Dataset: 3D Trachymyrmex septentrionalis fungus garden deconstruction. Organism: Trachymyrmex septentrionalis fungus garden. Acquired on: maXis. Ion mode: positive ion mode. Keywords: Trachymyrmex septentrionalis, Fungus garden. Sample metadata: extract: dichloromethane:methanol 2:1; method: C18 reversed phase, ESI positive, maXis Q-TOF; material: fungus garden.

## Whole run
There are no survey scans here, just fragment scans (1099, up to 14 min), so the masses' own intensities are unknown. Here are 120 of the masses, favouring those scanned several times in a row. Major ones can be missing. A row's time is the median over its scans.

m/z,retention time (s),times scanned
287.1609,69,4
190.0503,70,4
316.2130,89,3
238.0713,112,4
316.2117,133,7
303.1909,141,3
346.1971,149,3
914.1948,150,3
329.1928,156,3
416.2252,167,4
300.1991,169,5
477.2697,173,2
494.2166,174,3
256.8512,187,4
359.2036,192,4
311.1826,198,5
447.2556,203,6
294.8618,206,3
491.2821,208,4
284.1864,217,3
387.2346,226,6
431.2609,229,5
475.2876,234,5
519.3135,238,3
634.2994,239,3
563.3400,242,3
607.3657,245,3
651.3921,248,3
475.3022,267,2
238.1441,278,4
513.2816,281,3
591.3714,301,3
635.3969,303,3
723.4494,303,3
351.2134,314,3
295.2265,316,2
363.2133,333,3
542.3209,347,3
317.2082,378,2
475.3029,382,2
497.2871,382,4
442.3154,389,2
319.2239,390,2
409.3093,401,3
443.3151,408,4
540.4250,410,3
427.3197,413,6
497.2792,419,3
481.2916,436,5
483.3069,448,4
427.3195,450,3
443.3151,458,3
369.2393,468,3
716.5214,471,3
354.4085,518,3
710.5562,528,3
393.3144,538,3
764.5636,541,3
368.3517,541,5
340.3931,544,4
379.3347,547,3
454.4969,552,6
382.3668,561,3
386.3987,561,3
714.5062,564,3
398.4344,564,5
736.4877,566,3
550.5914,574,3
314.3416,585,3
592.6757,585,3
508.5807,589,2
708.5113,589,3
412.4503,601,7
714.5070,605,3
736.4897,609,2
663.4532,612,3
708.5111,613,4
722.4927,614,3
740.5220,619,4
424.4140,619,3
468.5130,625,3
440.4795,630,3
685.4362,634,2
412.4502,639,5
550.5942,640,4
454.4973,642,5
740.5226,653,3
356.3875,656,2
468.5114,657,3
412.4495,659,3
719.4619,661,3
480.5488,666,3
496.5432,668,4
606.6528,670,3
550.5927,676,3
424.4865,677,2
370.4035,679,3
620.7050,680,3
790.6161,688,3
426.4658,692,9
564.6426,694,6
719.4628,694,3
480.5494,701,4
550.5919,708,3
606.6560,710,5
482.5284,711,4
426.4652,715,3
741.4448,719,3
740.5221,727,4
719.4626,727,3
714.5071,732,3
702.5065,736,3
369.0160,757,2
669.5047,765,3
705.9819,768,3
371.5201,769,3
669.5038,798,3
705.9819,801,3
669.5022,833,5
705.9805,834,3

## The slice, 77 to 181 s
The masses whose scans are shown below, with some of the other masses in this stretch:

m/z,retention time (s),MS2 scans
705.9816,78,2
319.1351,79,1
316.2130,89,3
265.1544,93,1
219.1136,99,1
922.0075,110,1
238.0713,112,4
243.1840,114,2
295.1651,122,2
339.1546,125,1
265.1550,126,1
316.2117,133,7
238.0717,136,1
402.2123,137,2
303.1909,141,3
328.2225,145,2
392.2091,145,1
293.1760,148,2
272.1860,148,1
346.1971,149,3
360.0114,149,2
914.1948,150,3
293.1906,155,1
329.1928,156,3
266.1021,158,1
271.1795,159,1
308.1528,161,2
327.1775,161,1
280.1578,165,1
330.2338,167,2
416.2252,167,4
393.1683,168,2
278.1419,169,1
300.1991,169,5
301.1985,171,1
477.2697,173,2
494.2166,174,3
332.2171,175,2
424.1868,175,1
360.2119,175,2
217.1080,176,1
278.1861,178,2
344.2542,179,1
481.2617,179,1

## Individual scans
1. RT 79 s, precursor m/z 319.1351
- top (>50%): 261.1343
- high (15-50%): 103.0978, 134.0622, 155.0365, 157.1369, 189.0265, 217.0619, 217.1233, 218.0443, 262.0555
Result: Small ions: 103.0978 C3H11N4+. No confident formula. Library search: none.

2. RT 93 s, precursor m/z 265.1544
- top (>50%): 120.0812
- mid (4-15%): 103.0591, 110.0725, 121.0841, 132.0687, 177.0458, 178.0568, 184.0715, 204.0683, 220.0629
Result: Ion C14H21N2O3+, likely [M+H]+ of C14H20N2O3; structure open. Class: Carboxylic acids and derivatives.

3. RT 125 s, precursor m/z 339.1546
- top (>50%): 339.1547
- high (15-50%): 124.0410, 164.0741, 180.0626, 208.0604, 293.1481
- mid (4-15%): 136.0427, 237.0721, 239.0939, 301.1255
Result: Ion C16H23N2O6+, likely [M+H]+ of C16H22N2O6; structure open.

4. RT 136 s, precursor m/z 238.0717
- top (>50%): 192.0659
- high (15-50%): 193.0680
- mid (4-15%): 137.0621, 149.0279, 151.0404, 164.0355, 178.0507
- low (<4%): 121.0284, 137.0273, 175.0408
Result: Fragments: 192.0659 C10H10NO3+, 178.0507 C9H8NO3+, 164.0355 C8H6NO3+, 151.0404 C8H7O3+. Ion C11H12NO5+, likely [M+H]+ of C11H11NO5; structure open.
Possible structures for C11H11NO5 [M+H]+ (probability): CC(C(=O)O)N1Cc2c(O)cc(O)cc2C1=O (in silico), p=19%; other, p=81%

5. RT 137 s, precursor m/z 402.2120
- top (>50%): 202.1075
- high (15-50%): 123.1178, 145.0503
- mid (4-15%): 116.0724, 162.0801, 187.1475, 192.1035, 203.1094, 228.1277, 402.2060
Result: Peaks explained: 202.1075 C9H16NO4+, 123.1178 C9H15+. Ion C19H32NO8+, likely [M+H]+ of C19H31NO8; structure open. Class: Carboxylic acids and derivatives.
Possible structures for C19H31NO8 [M+H]+ (probability): CC1(C)CC(OC(=O)CCC(=O)O)CC(C)(C)N1CCOC(=O)CCC(=O)O (in silico), p=22%; other, p=78%

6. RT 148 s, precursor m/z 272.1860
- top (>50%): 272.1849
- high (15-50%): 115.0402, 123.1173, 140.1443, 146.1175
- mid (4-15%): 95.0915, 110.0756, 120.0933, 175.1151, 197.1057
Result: Neutral losses: C5H8O4 to 140.1443. Ranked ion formulas (unconfirmed): C14H26NO4+, score 0.51. The first would be C14H25NO4 as [M+H]+. Assuming C14H26NO4+: fragments: 146.1175 C7H16NO2+, 140.1443 C9H18N+, 123.1173 C9H15+, 115.0402 C5H7O3+. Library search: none.

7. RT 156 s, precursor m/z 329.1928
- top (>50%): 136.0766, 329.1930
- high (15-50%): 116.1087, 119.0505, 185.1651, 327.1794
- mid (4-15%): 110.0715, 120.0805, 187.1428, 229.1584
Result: No confident formula. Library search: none.

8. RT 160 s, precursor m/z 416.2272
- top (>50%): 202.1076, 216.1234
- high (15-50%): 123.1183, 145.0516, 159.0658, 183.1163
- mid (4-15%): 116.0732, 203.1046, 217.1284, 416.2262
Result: Ion C20H34NO8+, likely [M+H]+ of C20H33NO8; structure open. This scan alone may not settle the call.
Possible structures for C20H33NO8 [M+H]+ (probability): COC(=O)CCC(=O)OCCN1C(C)(C)CC(OC(=O)CCC(=O)O)CC1(C)C (in silico), p=14%; other, p=86%

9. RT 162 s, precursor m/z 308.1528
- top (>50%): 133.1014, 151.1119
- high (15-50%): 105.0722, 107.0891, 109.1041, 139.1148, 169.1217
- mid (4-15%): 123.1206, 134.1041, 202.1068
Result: Small ions: 133.1014 C10H13+. No confident formula. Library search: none.

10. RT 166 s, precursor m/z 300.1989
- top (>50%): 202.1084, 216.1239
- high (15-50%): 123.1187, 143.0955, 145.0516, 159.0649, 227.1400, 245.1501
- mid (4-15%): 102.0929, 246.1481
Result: No confident formula. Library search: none.

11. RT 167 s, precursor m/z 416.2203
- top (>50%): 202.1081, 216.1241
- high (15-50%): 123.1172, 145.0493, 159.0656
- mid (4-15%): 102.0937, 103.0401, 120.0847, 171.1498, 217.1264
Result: Small ions: 123.1172 C9H15+, 103.0401 C4H7O3+. Ranked ion formulas (unconfirmed): C19H34N3O5S+, score 0.10. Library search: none.

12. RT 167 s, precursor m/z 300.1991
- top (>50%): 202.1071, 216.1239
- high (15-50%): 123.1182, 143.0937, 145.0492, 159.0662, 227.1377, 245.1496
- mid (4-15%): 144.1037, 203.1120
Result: Small ions: 123.1182 C9H15+. No confident formula. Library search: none.

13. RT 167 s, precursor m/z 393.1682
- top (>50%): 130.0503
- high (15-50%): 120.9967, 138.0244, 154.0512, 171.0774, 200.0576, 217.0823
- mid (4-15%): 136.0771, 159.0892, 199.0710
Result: Fragments: 217.0823 C8H13N2O5+, 171.0774 C7H11N2O3+, 154.0512 C7H8NO3+, 136.0771 C8H10NO+, 130.0503 C5H8NO3+, 120.9967 C3H5O3S+. Ion C16H29N2O7S+, likely [M+H]+ of C16H28N2O7S; structure open.

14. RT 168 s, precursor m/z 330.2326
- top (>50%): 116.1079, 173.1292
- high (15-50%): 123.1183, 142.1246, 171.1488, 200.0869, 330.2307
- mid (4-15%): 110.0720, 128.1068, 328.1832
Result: Small ions: 123.1183 C9H15+, 116.1079 C6H14NO+. No confident formula. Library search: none.

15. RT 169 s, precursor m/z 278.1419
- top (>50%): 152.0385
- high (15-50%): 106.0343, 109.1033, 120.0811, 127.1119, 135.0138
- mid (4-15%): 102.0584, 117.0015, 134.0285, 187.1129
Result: Peaks explained: 152.0385 C4H10NO3S+, 127.1119 C8H15O+, 120.0811 C8H10N+. Ion C12H24NO4S+, likely [M+H]+ of C12H23NO4S; structure open. Class: Carboxylic acids and derivatives.
Possible structures for C12H23NO4S [M+H]+ (probability): CCCCCCCC(=O)S(=O)CCC(N)C(=O)O (in silico), p=16%; other, p=84%

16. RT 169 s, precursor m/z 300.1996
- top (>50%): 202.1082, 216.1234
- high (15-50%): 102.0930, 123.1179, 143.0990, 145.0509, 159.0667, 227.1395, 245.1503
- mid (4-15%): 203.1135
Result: Small ions: 123.1179 C9H15+. No confident formula. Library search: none.

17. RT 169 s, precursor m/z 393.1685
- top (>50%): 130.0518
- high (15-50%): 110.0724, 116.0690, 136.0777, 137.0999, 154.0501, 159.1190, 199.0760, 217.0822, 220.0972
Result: Ion C16H29N2O7S+, likely [M+H]+ of C16H28N2O7S; structure open. This scan alone may not settle the call.

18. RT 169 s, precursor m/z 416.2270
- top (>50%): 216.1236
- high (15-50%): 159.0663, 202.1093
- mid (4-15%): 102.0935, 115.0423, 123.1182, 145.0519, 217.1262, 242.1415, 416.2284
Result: Fragments: 216.1236 C10H18NO4+, 202.1093 C9H16NO4+. Ion C20H34NO8+, likely [M+H]+ of C20H33NO8; structure open.
Possible structures for C20H33NO8 [M+H]+ (probability): COC(=O)CCC(=O)OCCN1C(C)(C)CC(OC(=O)CCC(=O)O)CC1(C)C (in silico), p=17%; other, p=83%

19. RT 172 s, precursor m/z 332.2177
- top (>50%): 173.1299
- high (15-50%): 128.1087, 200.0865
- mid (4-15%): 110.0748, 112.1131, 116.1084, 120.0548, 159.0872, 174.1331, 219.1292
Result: Fragments: 173.1299 C8H17N2O2+, 116.1084 C6H14NO+, 112.1131 C7H14N+. Ion C15H30N3O5+, likely [M+H]+ of C15H29N3O5; structure open.
Possible structures for C15H29N3O5 [M+H]+ (probability): Ser-Leu-Leu, CC(C)CC(NC(=O)C(CC(C)C)NC(=O)C(N)CO)C(=O)O, p=18%; Thr-Val-Leu, CC(C)CC(NC(=O)C(NC(=O)C(N)C(C)O)C(C)C)C(=O)O, p=11%; Ser-Ile-Ile, CCC(C)C(NC(=O)C(NC(=O)C(N)CO)C(C)CC)C(=O)O, p=8%; Ser-Leu-Ile, CCC(C)C(NC(=O)C(CC(C)C)NC(=O)C(N)CO)C(=O)O, p=5%; Ser-Ile-Leu, CCC(C)C(NC(=O)C(N)CO)C(=O)NC(CC(C)C)C(=O)O, p=4%; other, p=54%

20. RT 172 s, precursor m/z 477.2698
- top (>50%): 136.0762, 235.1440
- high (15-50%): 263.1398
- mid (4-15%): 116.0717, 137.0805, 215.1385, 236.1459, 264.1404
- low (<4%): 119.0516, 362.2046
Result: Peaks explained: 263.1398 C14H19N2O3+, 235.1440 C13H19N2O2+, 215.1385 C10H19N2O3+, 136.0762 C8H10NO+, 116.0717 C5H10NO2+. Ion C24H37N4O6+, likely [M+H]+ of C24H36N4O6; structure open.
Possible structures for C24H36N4O6 [M+H]+ (probability): CC(C)C(NC(=O)C(N)Cc1ccc(O)cc1)C(=O)NC(C(=O)N1CCCC1C(=O)O)C(C)C (in silico), p=19%; other, p=81%

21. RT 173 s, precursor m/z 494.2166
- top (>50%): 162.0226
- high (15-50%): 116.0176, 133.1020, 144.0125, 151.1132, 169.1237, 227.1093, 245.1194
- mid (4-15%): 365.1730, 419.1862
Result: Fragment formulas: 245.1194 C15H17O3+, 169.1237 C10H17O2+, 162.0226 C5H8NO3S+. Ion C20H36N3O9S+, likely [M+H]+ of C20H35N3O9S; structure open. Class: Carboxylic acids and derivatives.
Possible structures for C20H35N3O9S [M+H]+ (probability): NC(CCC(=O)NC(CSC(CCCCCCCO)CC(=O)O)C(=O)NCC(=O)O)C(=O)O (in silico), p=18%; other, p=82%

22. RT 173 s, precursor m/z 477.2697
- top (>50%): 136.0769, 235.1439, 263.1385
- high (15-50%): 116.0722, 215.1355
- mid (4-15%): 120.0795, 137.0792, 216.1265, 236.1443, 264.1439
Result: Fragment formulas: 235.1439 C13H19N2O2+, 136.0769 C8H10NO+. Ion C24H37N4O6+, likely [M+H]+ of C24H36N4O6; structure open.
Possible structures for C24H36N4O6 [M+H]+ (probability): CC(C)C(NC(=O)C(N)Cc1ccc(O)cc1)C(=O)NC(C(=O)N1CCCC1C(=O)O)C(C)C (in silico), p=19%; other, p=81%

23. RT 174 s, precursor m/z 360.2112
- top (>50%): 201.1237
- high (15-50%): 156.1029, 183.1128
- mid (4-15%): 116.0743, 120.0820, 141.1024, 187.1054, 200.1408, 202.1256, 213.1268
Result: Fragment formulas: 201.1237 C9H17N2O3+, 183.1128 C9H15N2O2+, 156.1029 C8H14NO2+, 141.1024 C7H13N2O+. Ion C16H30N3O6+, likely [M+H]+ of C16H29N3O6; structure open.

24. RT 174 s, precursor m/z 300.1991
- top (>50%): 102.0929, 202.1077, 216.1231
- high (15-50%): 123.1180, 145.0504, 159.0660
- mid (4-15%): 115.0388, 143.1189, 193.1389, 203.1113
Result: Probably not a sample metabolite as such: magnesium adduct ion, MgC12H31NO4Na+.

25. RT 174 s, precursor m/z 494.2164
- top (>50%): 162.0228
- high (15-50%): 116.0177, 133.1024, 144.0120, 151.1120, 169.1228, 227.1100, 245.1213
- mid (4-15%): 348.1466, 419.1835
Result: Peaks explained: 245.1213 C12H21O3S+, 169.1228 C10H17O2+, 162.0228 C5H8NO3S+, 151.1120 C10H15O+. Ion C20H36N3O9S+, likely [M+H]+ of C20H35N3O9S; structure open. Class: Carboxylic acids and derivatives.
Possible structures for C20H35N3O9S [M+H]+ (probability): NC(CCC(=O)NC(CSC(CCCCCCCO)CC(=O)O)C(=O)NCC(=O)O)C(=O)O (in silico), p=18%; other, p=82%

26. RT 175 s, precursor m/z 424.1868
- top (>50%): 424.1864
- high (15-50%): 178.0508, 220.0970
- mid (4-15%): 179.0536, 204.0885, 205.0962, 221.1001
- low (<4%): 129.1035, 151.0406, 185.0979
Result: Assigned ions: 220.0970 C12H14NO3+, 204.0885 C8H14NO5+, 185.0979 C13H13O+, 178.0508 C9H8NO3+, 151.0406 C8H7O3+, 129.1035 C6H13N2O+. Ion C23H26N3O5+, likely [M+H]+ of C23H25N3O5; structure open.

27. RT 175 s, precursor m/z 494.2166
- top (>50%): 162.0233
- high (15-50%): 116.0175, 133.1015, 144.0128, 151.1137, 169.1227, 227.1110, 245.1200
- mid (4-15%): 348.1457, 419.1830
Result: Fragment formulas: 162.0233 C5H8NO3S+, 144.0128 C5H6NO2S+. Ion C20H36N3O9S+, likely [M+H]+ of C20H35N3O9S; structure open. Class: Carboxylic acids and derivatives.
Possible structures for C20H35N3O9S [M+H]+ (probability): NC(CCC(=O)NC(CSC(CCCCCCCO)CC(=O)O)C(=O)NCC(=O)O)C(=O)O (in silico), p=18%; other, p=82%

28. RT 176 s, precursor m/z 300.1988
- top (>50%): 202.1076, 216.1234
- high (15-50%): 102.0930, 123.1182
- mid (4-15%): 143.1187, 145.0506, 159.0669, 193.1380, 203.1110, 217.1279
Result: Probably not a sample metabolite as such: magnesium adduct ion, MgC12H31NO4Na+.

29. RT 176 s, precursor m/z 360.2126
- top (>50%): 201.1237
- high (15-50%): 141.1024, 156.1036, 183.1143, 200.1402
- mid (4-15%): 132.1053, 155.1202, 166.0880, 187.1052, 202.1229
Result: Ion C16H30N3O6+, likely [M+H]+ of C16H29N3O6; structure open.

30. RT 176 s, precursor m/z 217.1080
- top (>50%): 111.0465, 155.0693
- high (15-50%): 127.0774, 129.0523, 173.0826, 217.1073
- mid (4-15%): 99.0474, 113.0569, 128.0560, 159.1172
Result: Ion formula probably C10H17O5+. The call may need more than this one scan.

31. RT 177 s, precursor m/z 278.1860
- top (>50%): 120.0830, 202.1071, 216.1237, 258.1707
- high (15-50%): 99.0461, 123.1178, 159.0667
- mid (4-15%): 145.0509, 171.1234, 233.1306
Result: Small ions: 123.1178 C9H15+. No confident formula. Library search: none.

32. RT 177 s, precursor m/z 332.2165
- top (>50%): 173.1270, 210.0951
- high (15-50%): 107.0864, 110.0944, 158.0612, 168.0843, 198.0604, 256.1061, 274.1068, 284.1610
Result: The ion is C15H30N3O5+. This scan alone may not settle the call. Much of the strong signal is not assigned to this ion.

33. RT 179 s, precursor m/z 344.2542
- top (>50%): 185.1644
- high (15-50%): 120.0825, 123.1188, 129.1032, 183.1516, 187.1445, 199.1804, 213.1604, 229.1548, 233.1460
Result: Ion formula probably C17H34N3O4+. This scan alone may not settle the call.
Possible structures for C17H33N3O4 [M+H]+ (probability): Val-Ile-Ile, CCC(C)C(NC(=O)C(NC(=O)C(N)C(C)C)C(C)CC)C(=O)O, p=18%; Val-Leu-Ile, CCC(C)C(NC(=O)C(CC(C)C)NC(=O)C(N)C(C)C)C(=O)O, p=9%; Val-Ile-Leu, CCC(C)C(NC(=O)C(N)C(C)C)C(=O)NC(CC(C)C)C(=O)O, p=3%; other, p=70%

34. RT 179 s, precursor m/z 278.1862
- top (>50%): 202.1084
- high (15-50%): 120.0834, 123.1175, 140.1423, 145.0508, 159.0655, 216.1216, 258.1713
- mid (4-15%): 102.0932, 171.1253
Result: Small ions: 123.1175 C9H15+. No confident formula. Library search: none.

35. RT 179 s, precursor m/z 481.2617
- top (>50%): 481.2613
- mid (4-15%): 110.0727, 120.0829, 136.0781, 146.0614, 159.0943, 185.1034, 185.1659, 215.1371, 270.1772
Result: No confident formula. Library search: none.

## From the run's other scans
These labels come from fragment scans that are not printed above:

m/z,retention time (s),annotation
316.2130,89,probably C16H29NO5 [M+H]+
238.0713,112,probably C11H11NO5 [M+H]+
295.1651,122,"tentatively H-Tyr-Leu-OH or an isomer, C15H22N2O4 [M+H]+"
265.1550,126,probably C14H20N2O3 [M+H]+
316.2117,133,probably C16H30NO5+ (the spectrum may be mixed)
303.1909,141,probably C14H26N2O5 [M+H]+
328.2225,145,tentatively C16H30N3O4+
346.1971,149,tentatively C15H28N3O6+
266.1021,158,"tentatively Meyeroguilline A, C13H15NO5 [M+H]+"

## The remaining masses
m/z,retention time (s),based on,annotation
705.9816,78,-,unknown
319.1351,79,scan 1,unknown
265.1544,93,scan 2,probably C14H20N2O3 [M+H]+
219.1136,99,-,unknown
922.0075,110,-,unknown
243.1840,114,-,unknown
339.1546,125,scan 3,probably C16H22N2O6 [M+H]+
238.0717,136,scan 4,probably C11H11NO5 [M+H]+
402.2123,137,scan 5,probably C19H31NO8 [M+H]+
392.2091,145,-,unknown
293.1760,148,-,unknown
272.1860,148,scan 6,unknown
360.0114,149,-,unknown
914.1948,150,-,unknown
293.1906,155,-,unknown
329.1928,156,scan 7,unknown
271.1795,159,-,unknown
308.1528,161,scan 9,unknown
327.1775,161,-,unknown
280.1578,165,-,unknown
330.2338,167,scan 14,unknown
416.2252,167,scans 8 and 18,probably C20H33NO8 [M+H]+
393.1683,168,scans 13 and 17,probably C16H28N2O7S [M+H]+
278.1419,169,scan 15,probably C12H23NO4S [M+H]+
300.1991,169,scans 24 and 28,probably a magnesium adduct ion
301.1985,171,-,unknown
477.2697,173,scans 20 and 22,probably C24H36N4O6 [M+H]+
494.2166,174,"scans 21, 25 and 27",probably C20H35N3O9S [M+H]+
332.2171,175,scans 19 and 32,probably C15H29N3O5 [M+H]+
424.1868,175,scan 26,probably C23H25N3O5 [M+H]+
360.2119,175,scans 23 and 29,probably C16H29N3O6 [M+H]+
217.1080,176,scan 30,tentatively C10H17O5+
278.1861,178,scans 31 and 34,unknown
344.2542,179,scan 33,tentatively C17H34N3O4+
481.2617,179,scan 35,unknown